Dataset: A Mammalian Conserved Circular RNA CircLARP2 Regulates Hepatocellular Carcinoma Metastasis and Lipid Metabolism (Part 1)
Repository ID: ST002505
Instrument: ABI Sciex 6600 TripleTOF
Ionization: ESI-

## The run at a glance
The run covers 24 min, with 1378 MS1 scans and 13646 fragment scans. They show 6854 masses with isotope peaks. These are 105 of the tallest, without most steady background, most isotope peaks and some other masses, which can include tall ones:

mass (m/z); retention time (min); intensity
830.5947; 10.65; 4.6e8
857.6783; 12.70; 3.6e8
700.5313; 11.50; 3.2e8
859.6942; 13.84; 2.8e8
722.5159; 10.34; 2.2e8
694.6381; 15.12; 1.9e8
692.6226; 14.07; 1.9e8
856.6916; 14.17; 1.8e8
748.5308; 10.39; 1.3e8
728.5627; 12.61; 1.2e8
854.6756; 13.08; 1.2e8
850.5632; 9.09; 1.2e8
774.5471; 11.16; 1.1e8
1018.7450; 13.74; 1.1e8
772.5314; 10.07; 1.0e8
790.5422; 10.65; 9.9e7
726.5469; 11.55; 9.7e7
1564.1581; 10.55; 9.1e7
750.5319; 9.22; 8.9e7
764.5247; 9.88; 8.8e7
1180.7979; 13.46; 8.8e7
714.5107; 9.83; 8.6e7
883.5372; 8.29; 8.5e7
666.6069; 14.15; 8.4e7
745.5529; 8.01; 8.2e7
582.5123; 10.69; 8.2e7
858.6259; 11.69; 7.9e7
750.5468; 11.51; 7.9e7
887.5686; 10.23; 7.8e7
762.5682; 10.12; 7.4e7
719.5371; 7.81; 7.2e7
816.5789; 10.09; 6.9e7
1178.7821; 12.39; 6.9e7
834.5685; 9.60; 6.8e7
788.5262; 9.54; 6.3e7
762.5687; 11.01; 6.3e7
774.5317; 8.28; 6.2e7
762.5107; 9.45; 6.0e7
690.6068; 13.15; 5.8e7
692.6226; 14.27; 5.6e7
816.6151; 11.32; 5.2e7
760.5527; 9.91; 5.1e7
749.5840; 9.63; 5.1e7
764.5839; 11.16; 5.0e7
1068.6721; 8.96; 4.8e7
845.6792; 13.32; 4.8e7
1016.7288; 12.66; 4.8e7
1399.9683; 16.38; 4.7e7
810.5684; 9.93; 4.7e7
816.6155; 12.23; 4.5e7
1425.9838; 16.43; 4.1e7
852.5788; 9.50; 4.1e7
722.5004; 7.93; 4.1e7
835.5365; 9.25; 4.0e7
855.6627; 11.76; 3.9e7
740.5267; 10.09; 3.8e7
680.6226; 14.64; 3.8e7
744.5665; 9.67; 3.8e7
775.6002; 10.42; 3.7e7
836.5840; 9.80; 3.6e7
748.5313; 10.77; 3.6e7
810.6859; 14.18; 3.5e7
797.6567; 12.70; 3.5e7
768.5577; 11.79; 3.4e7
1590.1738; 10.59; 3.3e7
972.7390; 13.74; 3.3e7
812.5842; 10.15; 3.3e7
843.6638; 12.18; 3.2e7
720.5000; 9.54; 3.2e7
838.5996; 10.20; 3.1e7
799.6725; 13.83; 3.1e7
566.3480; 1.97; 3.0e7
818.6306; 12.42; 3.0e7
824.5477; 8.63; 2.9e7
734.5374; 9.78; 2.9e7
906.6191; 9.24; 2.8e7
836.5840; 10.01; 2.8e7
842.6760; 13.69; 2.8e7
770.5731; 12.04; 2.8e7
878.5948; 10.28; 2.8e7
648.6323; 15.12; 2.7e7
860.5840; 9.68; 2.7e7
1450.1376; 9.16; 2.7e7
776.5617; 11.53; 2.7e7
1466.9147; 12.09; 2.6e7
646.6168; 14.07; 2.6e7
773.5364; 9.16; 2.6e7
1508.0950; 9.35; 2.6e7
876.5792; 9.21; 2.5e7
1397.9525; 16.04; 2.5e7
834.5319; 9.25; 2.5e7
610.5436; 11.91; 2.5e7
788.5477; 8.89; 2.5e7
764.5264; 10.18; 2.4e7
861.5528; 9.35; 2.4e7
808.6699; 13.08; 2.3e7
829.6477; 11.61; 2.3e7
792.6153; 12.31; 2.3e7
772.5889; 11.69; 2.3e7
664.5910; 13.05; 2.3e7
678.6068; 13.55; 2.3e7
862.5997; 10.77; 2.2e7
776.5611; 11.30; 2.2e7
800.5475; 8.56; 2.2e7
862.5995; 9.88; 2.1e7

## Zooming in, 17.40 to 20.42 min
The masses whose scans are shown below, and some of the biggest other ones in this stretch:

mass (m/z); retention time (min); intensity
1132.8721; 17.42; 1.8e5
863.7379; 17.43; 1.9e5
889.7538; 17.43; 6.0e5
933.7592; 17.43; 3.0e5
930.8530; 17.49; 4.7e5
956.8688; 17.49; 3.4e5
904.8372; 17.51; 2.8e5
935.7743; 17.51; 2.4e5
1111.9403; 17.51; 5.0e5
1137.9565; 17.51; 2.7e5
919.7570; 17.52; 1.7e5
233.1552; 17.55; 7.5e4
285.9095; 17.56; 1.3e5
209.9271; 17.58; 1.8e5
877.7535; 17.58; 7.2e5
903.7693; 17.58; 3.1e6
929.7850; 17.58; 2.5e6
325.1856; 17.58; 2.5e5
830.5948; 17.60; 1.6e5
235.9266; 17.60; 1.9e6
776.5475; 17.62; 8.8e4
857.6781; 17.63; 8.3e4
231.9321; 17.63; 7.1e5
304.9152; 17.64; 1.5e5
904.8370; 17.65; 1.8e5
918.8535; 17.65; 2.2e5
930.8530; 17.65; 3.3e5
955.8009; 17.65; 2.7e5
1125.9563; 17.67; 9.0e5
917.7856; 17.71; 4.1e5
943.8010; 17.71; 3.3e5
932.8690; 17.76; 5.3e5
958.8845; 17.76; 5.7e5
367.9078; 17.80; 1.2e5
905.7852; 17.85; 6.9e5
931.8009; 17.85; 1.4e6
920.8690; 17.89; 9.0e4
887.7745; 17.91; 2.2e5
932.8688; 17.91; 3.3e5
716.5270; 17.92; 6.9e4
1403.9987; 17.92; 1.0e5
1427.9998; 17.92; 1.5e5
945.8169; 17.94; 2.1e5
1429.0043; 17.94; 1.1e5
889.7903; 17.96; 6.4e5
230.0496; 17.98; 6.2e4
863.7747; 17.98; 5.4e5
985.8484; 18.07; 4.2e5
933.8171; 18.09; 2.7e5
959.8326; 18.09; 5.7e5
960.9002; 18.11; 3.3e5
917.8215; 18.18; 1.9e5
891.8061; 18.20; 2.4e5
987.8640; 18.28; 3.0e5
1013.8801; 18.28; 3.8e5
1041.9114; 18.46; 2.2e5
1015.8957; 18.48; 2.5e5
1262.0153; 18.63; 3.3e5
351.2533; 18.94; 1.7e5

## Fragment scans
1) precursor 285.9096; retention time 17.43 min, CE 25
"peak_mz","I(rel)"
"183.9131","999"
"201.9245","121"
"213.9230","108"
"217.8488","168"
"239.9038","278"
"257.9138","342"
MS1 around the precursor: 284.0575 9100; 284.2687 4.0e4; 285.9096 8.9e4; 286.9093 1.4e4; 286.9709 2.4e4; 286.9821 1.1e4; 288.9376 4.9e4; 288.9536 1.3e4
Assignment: Likely inorganic or metal-containing ion.

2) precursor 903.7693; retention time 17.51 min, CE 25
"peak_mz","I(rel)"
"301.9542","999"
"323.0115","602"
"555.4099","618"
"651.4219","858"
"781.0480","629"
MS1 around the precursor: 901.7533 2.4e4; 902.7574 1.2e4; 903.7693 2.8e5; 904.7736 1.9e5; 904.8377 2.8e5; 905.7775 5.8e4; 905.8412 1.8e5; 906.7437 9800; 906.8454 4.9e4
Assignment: Best ion formula, uncertain: C56H103O8-. Some main peaks are unassigned, so the spectrum may be mixed.

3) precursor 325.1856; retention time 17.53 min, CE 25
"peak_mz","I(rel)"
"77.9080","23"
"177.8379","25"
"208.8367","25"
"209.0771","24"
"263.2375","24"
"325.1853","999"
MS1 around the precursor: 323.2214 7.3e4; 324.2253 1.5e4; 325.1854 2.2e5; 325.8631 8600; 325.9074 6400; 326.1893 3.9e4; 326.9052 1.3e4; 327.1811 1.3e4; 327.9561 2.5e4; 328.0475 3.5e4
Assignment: Best ion formula, uncertain: C18H29O3S-. A better scan would help confirm this.

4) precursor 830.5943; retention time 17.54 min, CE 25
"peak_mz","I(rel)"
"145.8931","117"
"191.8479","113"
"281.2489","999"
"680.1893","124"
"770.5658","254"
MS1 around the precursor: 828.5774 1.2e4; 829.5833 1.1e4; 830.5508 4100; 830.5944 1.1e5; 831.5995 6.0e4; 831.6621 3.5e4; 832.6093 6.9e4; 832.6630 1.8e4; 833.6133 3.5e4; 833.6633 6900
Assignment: Probably PC 36:2, C44H84NO8P, as [M+HCOO]-.
Assigned peaks: m/z 281.2489 C18H33O2-

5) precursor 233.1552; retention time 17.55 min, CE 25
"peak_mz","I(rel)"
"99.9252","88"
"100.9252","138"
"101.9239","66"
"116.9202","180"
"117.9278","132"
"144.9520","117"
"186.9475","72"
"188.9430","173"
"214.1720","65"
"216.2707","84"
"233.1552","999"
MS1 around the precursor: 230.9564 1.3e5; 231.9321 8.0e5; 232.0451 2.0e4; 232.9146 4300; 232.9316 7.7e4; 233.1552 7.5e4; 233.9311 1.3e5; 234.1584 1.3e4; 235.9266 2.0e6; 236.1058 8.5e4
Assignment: Likely inorganic or metal-containing ion. A better scan would help confirm this. The spectrum may be mixed.

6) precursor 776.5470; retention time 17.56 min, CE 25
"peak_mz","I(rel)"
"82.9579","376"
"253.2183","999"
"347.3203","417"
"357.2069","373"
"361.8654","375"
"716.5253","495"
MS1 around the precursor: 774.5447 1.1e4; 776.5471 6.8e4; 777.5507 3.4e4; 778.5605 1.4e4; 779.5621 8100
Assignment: Probably PE 34:1, C39H76NO8P, as [M+CH3COO]-.
Assigned peaks: m/z 253.2183 C16H29O2-; m/z 347.3203 C23H41NO-•; m/z 357.2069 C15H34O7P-; m/z 716.5253 C39H75NO8P-

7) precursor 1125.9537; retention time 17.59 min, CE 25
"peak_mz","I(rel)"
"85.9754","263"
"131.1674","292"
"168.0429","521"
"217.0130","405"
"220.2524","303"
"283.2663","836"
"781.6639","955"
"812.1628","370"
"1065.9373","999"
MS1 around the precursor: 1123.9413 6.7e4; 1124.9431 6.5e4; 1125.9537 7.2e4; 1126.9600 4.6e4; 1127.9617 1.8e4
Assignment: Likely formula C65H129N2O7P ([M+HCOO]-, ion C66H130N2O9P-).
Chance of each structure for C65H129N2O7P [M+HCOO]-: CCCCCCCCCCCCCC=CC(OC(=O)CCCCCCCCCCCCCCCCC)C(COP(=O)([O-])OCC[N+](C)(C)C)NC(=O)CCCCCCCCCCCCCCCCCCCCCCC, p=0.16; CCCCCCCCCCCC=CC(OC(=O)CCCCCCCCCCCCCCCCC)C(COP(=O)([O-])OCC[N+](C)(C)C)NC(=O)CCCCCCCCCCCCCCCCCCCCCCCCC, p=0.07; other, p=0.77
Assigned peaks: m/z 168.0429 C4H11NO4P-; m/z 217.0130 C4H10O8P-; m/z 781.6639 C46H90N2O5P-; m/z 1065.9373 C64H126N2O7P-

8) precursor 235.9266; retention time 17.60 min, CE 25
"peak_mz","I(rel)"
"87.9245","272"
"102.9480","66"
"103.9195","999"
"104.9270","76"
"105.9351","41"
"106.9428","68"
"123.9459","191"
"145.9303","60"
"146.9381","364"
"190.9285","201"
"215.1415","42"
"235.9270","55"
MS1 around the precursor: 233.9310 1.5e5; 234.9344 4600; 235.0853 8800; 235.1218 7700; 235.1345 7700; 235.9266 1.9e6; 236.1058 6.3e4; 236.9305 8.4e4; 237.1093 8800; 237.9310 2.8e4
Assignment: Likely inorganic or metal-containing ion.

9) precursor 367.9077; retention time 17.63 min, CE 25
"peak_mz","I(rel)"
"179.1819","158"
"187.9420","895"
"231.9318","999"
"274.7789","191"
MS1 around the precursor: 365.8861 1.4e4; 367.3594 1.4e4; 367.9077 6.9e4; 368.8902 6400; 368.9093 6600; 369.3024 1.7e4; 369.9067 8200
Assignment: Likely inorganic or metal-containing ion.

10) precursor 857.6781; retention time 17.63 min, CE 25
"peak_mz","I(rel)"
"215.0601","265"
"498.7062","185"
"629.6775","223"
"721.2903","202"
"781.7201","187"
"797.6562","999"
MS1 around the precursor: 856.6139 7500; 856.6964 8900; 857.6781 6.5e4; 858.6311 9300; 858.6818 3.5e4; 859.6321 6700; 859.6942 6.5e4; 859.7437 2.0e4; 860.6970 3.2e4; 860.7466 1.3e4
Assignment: Best ion formula, uncertain: C48H94N2O8P-.
Assigned peaks: m/z 215.0601 C8H12N2O3P-; m/z 797.6562 C46H90N2O6P-

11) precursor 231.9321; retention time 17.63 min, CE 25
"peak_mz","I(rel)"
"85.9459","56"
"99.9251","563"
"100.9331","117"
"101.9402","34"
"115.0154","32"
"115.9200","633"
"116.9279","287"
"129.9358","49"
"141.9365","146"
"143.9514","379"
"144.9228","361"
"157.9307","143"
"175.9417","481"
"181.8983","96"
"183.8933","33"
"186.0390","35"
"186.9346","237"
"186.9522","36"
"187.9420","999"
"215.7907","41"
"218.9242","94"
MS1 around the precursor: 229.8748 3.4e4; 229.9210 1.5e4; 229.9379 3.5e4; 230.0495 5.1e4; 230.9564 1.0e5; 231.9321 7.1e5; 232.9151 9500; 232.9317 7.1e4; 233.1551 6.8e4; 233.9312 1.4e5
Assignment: Likely inorganic or metal-containing ion.

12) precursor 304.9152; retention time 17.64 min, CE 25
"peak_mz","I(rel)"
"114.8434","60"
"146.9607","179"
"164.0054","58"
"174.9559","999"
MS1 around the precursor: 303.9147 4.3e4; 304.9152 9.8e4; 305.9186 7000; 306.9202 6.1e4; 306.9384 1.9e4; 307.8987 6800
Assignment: Likely inorganic or metal-containing ion.

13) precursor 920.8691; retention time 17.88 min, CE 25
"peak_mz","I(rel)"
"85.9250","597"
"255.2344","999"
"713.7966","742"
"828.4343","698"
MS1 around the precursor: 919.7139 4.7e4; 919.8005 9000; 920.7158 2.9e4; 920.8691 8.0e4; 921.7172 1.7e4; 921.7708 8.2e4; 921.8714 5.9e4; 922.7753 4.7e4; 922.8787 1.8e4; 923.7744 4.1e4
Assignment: Best ion formula, uncertain: C58H114NO6-.

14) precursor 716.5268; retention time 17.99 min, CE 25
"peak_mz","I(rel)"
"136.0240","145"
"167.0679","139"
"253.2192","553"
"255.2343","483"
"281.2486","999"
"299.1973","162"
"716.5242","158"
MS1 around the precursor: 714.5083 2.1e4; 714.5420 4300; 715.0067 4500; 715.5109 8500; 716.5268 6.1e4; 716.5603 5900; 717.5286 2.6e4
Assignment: Likely formula C39H76NO8P ([M-H]-, ion C39H75NO8P-). Likely class: Glycerophospholipids.
Assigned peaks: m/z 255.2343 C16H31O2-; m/z 281.2486 C18H33O2-; m/z 716.5242 C39H75NO8P- (precursor)

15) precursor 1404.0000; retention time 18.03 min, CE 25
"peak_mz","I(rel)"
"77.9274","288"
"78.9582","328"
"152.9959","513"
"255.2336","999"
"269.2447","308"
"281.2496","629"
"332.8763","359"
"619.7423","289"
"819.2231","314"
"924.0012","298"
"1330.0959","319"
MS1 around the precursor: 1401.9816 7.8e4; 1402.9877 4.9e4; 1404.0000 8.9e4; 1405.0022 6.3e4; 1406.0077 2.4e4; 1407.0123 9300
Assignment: Best ion formula, uncertain: C77H145O17P2-.

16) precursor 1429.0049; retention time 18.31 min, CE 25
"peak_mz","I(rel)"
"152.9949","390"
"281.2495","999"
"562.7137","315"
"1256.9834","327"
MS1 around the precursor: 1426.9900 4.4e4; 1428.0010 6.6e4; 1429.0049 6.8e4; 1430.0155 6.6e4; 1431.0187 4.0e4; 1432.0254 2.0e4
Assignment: Probably CL 70:4, C79H146O17P2, as [M-H]-. The selected precursor is its M+1 isotope peak.

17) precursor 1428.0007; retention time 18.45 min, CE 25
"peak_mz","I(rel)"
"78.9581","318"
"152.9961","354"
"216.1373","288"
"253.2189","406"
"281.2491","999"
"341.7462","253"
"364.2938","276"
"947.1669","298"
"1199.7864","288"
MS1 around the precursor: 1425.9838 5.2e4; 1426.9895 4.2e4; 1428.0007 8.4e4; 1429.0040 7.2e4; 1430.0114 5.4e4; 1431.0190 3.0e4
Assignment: Tentatively the lipid CL 70:4 (C79H146O17P2, [M-H]-).
Assigned peaks: m/z 152.9961 C3H6O5P-; m/z 253.2189 C16H29O2-; m/z 281.2491 C18H33O2-

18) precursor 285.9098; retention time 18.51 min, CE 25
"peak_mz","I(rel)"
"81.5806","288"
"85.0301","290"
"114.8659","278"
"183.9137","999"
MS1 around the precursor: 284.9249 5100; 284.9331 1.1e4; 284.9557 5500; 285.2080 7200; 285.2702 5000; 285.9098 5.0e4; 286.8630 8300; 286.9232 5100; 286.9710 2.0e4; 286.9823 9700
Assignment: Likely inorganic or metal-containing ion. A better scan would help confirm this.

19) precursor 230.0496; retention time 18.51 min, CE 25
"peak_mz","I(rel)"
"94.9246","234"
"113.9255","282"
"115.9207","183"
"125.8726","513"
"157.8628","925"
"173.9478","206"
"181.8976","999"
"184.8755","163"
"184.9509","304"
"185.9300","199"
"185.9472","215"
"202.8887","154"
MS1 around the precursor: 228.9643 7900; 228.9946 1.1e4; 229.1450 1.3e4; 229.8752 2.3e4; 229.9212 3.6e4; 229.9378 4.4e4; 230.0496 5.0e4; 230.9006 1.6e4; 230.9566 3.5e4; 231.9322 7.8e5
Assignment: Likely inorganic or metal-containing ion. The spectrum may be mixed.

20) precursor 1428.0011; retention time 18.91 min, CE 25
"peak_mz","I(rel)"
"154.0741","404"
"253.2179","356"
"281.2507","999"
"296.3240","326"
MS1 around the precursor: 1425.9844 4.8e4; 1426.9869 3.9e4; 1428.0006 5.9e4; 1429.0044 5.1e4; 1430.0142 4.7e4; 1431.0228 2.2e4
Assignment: Best ion formula, uncertain: C79H145O17P2-.

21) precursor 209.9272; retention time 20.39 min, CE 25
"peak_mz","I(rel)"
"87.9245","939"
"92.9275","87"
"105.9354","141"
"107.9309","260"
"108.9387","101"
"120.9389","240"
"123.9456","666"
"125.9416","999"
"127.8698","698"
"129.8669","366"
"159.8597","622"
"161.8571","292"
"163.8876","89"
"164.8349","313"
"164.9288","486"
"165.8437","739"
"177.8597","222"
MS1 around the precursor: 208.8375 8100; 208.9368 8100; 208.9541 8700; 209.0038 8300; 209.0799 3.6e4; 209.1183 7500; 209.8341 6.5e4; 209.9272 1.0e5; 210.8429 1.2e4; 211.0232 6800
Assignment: Likely inorganic or metal-containing ion.

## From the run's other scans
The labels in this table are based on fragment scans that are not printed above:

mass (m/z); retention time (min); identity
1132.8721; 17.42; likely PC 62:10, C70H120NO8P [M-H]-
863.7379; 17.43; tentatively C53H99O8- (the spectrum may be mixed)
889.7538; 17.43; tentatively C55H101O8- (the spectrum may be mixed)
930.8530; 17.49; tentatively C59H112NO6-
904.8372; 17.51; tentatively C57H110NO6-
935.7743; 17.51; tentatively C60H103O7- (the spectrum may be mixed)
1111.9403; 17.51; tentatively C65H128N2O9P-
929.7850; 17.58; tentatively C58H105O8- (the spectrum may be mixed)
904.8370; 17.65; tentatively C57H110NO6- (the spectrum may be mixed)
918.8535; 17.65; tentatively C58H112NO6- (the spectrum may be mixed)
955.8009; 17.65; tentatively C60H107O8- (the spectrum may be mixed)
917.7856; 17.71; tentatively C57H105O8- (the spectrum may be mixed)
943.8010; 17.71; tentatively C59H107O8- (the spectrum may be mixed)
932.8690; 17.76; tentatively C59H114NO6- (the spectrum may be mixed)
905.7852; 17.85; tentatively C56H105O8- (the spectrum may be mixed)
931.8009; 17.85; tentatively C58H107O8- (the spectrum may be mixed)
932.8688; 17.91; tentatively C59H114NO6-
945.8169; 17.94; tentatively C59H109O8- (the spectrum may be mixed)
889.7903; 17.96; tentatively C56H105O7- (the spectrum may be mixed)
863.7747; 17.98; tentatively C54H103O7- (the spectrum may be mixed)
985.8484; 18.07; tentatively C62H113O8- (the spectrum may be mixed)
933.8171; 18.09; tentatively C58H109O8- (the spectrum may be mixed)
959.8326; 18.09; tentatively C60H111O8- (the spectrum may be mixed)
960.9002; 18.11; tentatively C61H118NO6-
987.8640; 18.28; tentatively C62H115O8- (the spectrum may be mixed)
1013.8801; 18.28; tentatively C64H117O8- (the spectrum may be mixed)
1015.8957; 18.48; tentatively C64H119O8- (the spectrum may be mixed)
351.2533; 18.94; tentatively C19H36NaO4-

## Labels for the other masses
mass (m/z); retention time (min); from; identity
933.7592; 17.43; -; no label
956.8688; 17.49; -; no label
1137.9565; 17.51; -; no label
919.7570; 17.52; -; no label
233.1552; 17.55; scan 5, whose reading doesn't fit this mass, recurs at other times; no label (perhaps background, or a peak's tail)
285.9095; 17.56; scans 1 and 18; probably an inorganic or metal-containing ion
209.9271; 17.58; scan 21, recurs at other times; probably an inorganic or metal-containing ion (perhaps background, or a peak's tail)
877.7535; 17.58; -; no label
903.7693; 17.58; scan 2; tentatively C56H103O8- (the spectrum may be mixed)
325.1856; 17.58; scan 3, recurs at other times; tentatively C18H29O3S- (perhaps background, or a peak's tail)
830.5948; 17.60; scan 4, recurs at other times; likely PC 36:2, C44H84NO8P [M+HCOO]- (perhaps background, or a peak's tail)
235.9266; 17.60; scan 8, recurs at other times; probably an inorganic or metal-containing ion (perhaps background, or a peak's tail)
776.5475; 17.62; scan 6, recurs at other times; likely PE 34:1, C39H76NO8P [M+CH3COO]- (perhaps background, or a peak's tail)
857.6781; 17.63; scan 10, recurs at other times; tentatively C48H94N2O8P- (perhaps background, or a peak's tail)
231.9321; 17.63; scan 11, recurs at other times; probably an inorganic or metal-containing ion (perhaps background, or a peak's tail)
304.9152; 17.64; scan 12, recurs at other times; probably an inorganic or metal-containing ion (perhaps background, or a peak's tail)
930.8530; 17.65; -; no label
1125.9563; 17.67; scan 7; probably C65H129N2O7P [M+HCOO]-
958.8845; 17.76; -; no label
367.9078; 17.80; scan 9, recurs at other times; probably an inorganic or metal-containing ion (perhaps background, or a peak's tail)
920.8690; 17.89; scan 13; tentatively C58H114NO6-
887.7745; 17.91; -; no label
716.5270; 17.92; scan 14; probably C39H76NO8P [M-H]-
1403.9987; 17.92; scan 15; tentatively C77H145O17P2-
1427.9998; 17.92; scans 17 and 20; tentatively CL 70:4, C79H146O17P2 [M-H]-
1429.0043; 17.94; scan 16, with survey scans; probably an isotope peak of 1427.9998
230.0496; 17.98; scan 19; probably an inorganic or metal-containing ion
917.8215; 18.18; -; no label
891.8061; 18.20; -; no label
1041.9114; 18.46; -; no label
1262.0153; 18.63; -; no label